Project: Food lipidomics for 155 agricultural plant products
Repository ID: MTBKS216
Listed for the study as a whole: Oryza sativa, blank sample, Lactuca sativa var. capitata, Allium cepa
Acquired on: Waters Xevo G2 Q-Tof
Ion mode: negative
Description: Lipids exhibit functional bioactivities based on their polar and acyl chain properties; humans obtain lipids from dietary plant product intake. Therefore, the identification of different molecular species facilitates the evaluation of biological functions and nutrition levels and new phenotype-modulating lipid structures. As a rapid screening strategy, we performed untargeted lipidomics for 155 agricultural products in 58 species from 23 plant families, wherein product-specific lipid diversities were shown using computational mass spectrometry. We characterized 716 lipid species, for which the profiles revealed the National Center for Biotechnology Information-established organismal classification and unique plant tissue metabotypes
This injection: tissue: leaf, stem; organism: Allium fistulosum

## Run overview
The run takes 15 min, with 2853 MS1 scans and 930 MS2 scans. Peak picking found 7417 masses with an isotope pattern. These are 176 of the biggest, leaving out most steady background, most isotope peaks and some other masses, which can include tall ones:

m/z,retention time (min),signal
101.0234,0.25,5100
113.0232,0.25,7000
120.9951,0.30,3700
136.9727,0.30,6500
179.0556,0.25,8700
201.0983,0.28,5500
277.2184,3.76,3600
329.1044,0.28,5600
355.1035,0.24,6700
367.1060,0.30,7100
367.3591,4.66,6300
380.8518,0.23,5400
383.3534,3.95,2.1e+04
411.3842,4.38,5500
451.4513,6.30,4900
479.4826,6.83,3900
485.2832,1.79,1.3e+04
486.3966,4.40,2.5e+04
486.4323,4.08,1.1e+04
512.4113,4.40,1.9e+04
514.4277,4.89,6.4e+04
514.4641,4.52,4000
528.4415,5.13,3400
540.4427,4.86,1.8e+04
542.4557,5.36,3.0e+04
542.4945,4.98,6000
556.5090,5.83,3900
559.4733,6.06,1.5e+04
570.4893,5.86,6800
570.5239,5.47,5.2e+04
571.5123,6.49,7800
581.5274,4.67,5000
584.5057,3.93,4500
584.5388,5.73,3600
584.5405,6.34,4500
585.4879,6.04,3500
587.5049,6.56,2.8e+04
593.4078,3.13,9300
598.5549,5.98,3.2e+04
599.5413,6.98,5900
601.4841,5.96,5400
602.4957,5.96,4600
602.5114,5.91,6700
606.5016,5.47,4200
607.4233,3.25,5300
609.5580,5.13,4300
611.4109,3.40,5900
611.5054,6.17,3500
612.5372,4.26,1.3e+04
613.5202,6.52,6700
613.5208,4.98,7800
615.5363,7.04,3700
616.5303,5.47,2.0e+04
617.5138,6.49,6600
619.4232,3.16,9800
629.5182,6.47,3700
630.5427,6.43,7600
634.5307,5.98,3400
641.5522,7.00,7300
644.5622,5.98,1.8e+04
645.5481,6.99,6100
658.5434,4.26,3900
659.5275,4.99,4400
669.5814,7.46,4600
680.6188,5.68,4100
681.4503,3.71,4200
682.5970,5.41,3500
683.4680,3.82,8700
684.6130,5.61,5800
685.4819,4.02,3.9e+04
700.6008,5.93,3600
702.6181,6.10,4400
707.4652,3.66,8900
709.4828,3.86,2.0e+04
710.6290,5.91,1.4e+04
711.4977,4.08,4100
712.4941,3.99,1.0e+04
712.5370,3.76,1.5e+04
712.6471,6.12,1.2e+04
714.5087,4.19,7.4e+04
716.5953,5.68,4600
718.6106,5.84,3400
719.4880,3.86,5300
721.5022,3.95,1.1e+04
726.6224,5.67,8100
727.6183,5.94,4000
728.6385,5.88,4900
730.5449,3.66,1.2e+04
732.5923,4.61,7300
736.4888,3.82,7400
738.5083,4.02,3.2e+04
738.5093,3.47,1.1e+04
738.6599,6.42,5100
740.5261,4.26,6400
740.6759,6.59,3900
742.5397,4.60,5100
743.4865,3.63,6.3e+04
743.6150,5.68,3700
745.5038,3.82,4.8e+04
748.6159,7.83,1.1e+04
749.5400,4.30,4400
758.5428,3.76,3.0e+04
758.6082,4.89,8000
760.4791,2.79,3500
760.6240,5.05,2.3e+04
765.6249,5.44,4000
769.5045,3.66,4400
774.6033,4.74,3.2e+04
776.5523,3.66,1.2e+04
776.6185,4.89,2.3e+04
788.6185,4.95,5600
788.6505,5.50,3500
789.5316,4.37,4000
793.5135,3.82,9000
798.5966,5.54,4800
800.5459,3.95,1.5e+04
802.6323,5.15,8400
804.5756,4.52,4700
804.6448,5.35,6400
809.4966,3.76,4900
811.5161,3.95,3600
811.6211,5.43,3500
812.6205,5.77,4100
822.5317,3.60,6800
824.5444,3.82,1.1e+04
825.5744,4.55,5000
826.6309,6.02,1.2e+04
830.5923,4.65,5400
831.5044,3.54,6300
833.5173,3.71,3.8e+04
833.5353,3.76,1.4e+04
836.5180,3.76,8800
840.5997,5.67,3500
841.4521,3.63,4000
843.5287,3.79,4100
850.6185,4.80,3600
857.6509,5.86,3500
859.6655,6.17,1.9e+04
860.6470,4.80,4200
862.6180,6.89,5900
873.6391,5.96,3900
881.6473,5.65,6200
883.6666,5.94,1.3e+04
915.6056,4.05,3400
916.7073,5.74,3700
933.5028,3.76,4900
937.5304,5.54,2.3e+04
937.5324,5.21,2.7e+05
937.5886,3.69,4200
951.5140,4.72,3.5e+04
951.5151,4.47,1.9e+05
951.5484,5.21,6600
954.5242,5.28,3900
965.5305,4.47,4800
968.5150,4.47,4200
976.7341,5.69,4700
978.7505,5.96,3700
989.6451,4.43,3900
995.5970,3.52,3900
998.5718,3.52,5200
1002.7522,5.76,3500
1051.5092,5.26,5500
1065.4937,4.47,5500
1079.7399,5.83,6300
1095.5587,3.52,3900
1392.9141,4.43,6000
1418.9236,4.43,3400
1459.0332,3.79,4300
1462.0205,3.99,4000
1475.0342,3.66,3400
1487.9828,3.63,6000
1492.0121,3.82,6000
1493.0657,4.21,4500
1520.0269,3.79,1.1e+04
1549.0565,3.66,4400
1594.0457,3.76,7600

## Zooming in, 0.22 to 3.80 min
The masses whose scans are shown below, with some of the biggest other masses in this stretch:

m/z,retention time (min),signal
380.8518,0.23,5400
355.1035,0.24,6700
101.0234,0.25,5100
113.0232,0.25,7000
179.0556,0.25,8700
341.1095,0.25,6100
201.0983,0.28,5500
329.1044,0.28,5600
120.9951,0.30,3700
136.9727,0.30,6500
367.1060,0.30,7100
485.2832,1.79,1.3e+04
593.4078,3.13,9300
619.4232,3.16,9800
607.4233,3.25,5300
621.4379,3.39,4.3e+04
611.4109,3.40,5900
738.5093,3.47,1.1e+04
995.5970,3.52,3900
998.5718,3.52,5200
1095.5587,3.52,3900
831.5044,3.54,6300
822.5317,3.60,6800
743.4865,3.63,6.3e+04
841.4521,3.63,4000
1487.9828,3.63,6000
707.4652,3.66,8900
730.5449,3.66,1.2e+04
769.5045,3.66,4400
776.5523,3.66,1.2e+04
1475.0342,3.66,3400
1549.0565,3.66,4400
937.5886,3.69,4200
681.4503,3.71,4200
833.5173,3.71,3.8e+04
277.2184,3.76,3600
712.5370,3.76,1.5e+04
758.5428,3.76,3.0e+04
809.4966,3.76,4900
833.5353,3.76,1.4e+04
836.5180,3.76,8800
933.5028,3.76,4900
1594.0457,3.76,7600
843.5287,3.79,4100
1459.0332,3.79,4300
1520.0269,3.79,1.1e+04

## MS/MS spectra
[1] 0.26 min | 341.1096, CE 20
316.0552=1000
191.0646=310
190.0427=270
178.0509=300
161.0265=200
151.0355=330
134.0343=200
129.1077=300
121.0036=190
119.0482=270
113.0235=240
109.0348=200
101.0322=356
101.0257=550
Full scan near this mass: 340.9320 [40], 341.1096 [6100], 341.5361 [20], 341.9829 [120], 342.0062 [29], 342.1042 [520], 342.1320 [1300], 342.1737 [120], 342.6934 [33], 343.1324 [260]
Best ion formula, uncertain: C12H21O11-. This scan alone may not settle the call. Much of the strong signal is not assigned to this ion.

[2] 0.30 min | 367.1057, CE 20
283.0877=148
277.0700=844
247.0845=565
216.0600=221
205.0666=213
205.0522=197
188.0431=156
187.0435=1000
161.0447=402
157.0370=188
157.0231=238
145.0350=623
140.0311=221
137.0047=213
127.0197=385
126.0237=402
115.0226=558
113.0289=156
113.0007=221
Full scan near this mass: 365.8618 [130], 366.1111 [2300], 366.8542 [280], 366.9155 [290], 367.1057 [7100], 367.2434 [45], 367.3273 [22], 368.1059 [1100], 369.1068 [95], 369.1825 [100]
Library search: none. Formula: undetermined. Losses from the precursor: C6H10O5 to 205.0522, C6H12O6 to 187.0435.

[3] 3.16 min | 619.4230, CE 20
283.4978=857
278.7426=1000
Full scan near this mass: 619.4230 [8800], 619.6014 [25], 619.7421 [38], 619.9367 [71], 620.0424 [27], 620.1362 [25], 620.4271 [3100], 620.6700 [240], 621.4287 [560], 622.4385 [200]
Best ion formula, uncertain: C36H59O8-. This scan alone may not settle the call. Much of the strong signal is not assigned to this ion.

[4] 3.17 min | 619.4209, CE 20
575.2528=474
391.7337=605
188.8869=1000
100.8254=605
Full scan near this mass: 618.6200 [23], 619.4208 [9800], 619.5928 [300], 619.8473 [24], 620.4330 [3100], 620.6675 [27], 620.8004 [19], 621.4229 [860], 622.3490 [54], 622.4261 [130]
Best ion formula, uncertain: C36H59O8-. Much of the strong signal is not assigned to this ion.

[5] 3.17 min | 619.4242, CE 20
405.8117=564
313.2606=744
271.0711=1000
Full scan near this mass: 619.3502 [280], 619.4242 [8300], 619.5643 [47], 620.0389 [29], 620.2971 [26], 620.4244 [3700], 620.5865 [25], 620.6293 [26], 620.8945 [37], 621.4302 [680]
Best ion formula, uncertain: C36H59O8-. This scan alone may not settle the call. Much of the strong signal is not assigned to this ion.

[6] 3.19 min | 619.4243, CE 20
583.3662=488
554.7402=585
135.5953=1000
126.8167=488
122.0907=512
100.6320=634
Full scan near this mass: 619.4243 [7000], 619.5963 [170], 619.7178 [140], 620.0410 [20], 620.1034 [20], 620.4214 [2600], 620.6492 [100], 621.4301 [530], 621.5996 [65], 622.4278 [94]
Best ion formula, uncertain: C36H59O8-. This scan alone may not settle the call. Much of the strong signal is not assigned to this ion.

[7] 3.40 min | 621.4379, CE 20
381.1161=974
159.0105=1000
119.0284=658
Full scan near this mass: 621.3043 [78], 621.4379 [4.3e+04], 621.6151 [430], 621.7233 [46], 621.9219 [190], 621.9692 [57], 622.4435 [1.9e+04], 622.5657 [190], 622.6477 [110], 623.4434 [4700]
Best ion formula, uncertain: C36H61O8-. This scan alone may not settle the call. Much of the strong signal is not assigned to this ion.

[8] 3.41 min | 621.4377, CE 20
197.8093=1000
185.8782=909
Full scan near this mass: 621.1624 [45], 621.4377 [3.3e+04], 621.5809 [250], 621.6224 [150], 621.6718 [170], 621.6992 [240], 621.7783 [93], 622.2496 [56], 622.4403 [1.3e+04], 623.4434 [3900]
Best ion formula, uncertain: C36H61O8-. This scan alone may not settle the call. Much of the strong signal is not assigned to this ion.

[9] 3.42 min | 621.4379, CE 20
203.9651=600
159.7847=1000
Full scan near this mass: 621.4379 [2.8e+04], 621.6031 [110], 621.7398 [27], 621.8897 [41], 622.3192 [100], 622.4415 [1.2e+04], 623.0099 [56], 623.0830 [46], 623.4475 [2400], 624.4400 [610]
Composition C36H61O8-; not identified further. This scan alone may not settle the call. Much of the strong signal is not assigned to this ion.

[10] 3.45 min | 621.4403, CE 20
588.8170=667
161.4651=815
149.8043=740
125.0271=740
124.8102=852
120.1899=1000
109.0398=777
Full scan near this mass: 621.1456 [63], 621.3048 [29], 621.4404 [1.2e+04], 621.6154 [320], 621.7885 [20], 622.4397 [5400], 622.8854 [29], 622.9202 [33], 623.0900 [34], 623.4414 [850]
Composition C36H61O8-; not identified further. This scan alone may not settle the call. Much of the strong signal is not assigned to this ion.

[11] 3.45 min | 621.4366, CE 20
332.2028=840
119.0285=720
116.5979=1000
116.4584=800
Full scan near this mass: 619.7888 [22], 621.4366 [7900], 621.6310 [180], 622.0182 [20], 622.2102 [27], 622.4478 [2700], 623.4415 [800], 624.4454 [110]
Composition C36H61O8-; not identified further. This scan alone may not settle the call. Much of the strong signal is not assigned to this ion.

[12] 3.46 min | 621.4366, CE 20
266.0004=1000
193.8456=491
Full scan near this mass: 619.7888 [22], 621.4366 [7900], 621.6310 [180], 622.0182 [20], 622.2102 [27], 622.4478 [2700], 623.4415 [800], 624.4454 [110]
Composition C36H61O8-; not identified further. This scan alone may not settle the call. Much of the strong signal is not assigned to this ion.

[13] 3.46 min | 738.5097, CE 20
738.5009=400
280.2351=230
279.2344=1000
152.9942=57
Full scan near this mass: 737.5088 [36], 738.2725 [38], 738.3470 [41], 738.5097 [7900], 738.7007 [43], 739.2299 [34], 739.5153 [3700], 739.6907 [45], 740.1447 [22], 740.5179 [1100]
C41H73NO8P-; most likely C41H74NO8P as [M-H]-. No structure assigned. Likely class: Glycerophospholipids.
Peak assignments: 738.5009 = C41H73NO8P- (precursor); 279.2344 = C18H31O2-

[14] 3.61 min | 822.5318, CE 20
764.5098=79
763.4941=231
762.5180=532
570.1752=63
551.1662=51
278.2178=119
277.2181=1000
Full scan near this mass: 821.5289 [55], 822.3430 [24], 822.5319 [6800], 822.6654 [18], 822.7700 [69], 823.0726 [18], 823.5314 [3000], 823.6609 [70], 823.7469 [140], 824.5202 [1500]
Tentatively the lipid PC 36:6 (C44H76NO8P, [M+HCOO]-).
Peak assignments: 763.4941 = C43H72O9P- loss of C2H5NO; 277.2181 = C18H29O2-

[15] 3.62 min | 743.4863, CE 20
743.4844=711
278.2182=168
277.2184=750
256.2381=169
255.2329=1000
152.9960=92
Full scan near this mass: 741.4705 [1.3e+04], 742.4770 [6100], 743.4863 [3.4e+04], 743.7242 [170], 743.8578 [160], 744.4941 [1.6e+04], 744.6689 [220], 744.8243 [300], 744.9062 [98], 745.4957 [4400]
phosphatidylglycerol (or its isomer BMP); PG 16:0_18:3; C40H73O10P; [M-H]-. Chain lengths come from the fragments; sn-positions and double-bond positions are open.
Peak assignments: 743.4844 = C40H72O10P- (precursor); 277.2184 = C18H29O2-; 255.2329 = C16H31O2-; 152.9960 = C3H6O5P-

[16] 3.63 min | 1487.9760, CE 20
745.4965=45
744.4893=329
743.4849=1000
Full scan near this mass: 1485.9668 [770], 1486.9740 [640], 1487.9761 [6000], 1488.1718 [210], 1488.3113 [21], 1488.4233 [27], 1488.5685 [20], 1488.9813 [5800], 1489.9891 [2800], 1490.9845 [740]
Elutes with scan 15, and together they fit one molecule, C40H73O10P, as [M-H]- there and [2M-H]- here. The ion is then C80H145O20P2-.

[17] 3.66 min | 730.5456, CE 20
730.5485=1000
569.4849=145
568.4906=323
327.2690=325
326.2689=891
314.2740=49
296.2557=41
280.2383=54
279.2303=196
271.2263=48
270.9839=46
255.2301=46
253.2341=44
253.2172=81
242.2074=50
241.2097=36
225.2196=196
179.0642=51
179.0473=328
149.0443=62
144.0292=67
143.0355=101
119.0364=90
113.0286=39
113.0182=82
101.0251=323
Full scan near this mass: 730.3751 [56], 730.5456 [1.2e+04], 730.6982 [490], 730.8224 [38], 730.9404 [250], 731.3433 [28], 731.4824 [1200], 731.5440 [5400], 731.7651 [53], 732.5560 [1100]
C40H76NO10-; most likely C40H77NO10 as [M-H]-. No structure assigned. This scan alone may not settle the call.
Peak assignments: 730.5485 = C40H76NO10- (precursor); 569.4849 = C37H63NO3-•; 327.2690 = C23H35O-; 326.2689 = C19H36NO3-; 271.2263 = C16H31O3-; 253.2172 = C16H29O2-; 143.0355 = C6H7O4-; 101.0251 = C4H5O3-

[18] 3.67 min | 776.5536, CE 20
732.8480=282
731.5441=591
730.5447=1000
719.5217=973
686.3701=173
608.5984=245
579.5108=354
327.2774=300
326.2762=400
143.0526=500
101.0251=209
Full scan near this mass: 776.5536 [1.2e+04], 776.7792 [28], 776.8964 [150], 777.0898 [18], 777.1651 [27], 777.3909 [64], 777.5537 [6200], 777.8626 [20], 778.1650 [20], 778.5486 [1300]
Appears at about the same time as scan 17, and the two masses fit one molecule, C40H77NO10, as [M-H]- there and [M+HCOO]- here. So this ion is probably C41H78NO12-.
Peak assignments: 730.5447 = C40H76NO10- loss of CH2O2; 101.0251 = C4H5O3-

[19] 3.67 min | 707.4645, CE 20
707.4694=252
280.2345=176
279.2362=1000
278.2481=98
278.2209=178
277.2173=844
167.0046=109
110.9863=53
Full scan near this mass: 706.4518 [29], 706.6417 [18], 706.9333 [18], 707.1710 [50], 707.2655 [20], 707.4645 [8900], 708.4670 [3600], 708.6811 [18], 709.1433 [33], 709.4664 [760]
Composition C40H68O8P-; not identified further. This scan alone may not settle the call.

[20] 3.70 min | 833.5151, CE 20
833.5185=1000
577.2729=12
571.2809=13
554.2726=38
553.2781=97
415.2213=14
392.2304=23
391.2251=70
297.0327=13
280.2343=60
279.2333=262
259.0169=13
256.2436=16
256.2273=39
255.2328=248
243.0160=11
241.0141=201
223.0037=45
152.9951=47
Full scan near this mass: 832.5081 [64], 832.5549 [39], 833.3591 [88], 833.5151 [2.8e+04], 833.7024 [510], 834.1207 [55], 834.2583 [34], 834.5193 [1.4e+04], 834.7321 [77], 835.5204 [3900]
Fragments are those of a phosphatidylinositol. Mass fits PI 16:0_18:2, C43H79O13P, as [M-H]-.
Peak assignments: 833.5185 = C43H78O13P- (precursor); 553.2781 = C25H46O11P-; 391.2251 = C19H36O6P-; 279.2333 = C18H31O2-; 259.0169 = C13H8O4P-; 255.2328 = C16H31O2-; 152.9951 = C3H6O5P-

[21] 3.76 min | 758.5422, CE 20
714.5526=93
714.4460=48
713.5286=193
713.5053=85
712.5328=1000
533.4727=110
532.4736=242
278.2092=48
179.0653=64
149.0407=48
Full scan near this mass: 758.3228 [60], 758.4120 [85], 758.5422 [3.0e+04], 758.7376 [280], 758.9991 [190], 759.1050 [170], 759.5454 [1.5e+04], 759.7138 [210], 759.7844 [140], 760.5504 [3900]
Composition C41H76NO11-; not identified further.
Peak assignments: 714.5526 = C40H76NO9- loss of CO2; 712.5328 = C40H74NO9- loss of CH2O2; 533.4727 = C38H61O-; 532.4736 = C34H62NO3-

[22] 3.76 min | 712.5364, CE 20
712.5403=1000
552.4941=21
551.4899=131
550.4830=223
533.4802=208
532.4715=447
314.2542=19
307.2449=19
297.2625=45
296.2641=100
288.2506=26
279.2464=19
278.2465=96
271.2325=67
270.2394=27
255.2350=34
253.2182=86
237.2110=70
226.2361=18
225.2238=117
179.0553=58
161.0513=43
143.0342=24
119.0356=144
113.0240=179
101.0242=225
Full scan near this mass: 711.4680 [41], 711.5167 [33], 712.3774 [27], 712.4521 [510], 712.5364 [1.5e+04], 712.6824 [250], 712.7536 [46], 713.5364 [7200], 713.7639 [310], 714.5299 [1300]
Comes out with scan 21, which has this ion among its fragments, so it may be a piece broken off in the ion source. From this scan alone: C40H74NO9-; most likely C40H75NO9 as [M-H]-. No structure assigned.
Peak assignments: 712.5403 = C40H74NO9- (precursor); 550.4830 = C34H64NO4-; 533.4802 = C31H65O6-; 532.4715 = C34H62NO3-; 307.2449 = C23H31-; 253.2182 = C16H29O2-; 225.2238 = C15H29O-; 179.0553 = C6H11O6-; 143.0342 = C6H7O4-; 119.0356 = C4H7O4-; 113.0240 = C5H5O3-; 101.0242 = C4H5O3-

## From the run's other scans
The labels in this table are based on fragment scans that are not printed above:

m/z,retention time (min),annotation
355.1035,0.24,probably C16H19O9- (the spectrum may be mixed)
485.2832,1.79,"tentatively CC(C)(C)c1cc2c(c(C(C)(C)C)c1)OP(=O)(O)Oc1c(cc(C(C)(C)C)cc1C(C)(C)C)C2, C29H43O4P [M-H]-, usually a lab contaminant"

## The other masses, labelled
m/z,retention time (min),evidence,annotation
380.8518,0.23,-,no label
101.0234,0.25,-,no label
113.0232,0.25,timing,probably an in-source fragment of the molecule that gives 341.1095 (tentatively C12H21O11-)
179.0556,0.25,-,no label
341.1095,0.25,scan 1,tentatively C12H21O11- (the spectrum may be mixed)
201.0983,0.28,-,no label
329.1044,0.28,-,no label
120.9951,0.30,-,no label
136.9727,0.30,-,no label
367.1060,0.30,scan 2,no label
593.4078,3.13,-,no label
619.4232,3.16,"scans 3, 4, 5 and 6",tentatively C36H59O8- (the spectrum may be mixed)
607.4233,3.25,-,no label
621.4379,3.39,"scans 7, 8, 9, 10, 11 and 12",tentatively C36H61O8- (the spectrum may be mixed)
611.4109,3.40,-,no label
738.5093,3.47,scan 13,probably C41H74NO8P [M-H]-
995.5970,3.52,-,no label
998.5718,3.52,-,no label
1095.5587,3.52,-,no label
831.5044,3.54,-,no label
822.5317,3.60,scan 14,"tentatively PC 36:6, C44H76NO8P [M+HCOO]-"
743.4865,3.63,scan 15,"PG 16:0_18:3 or its isomer BMP, C40H73O10P [M-H]-"
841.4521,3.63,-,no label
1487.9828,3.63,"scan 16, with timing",probably [2M-H]- of the molecule that gives 743.4865 (PG 16:0_18:3 or its isomer BMP)
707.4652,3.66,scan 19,probably C40H68O8P-
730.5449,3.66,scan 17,probably C40H77NO10 [M-H]-
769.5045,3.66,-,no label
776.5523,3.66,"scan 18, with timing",probably [M+HCOO]- of the molecule that gives 730.5449 (C40H77NO10)
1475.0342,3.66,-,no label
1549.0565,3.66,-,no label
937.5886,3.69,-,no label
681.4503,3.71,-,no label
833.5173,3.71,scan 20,"PI 16:0_18:2, C43H79O13P [M-H]-"
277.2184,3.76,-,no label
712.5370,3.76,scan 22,probably C40H75NO9 [M-H]-
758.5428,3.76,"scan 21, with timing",probably [M+HCOO]- of the molecule that gives 712.5370 (C40H75NO9)
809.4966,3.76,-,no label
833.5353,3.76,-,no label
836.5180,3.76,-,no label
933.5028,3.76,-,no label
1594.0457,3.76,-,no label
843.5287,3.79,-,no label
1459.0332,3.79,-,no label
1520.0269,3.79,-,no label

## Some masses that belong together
- At 3.63 min, 2 masses probably come from one molecule, PG 16:0_18:3 or its isomer BMP (C40H73O10P): 743.4865 [M-H]- and 1487.9828 [2M-H]-.
- At 3.66 min, 2 masses probably come from one molecule, C40H77NO10: 730.5449 [M-H]- and 776.5523 [M+HCOO]-.
- At 3.76 min, 2 masses probably come from one molecule, C40H75NO9: 712.5370 [M-H]- and 758.5428 [M+HCOO]-.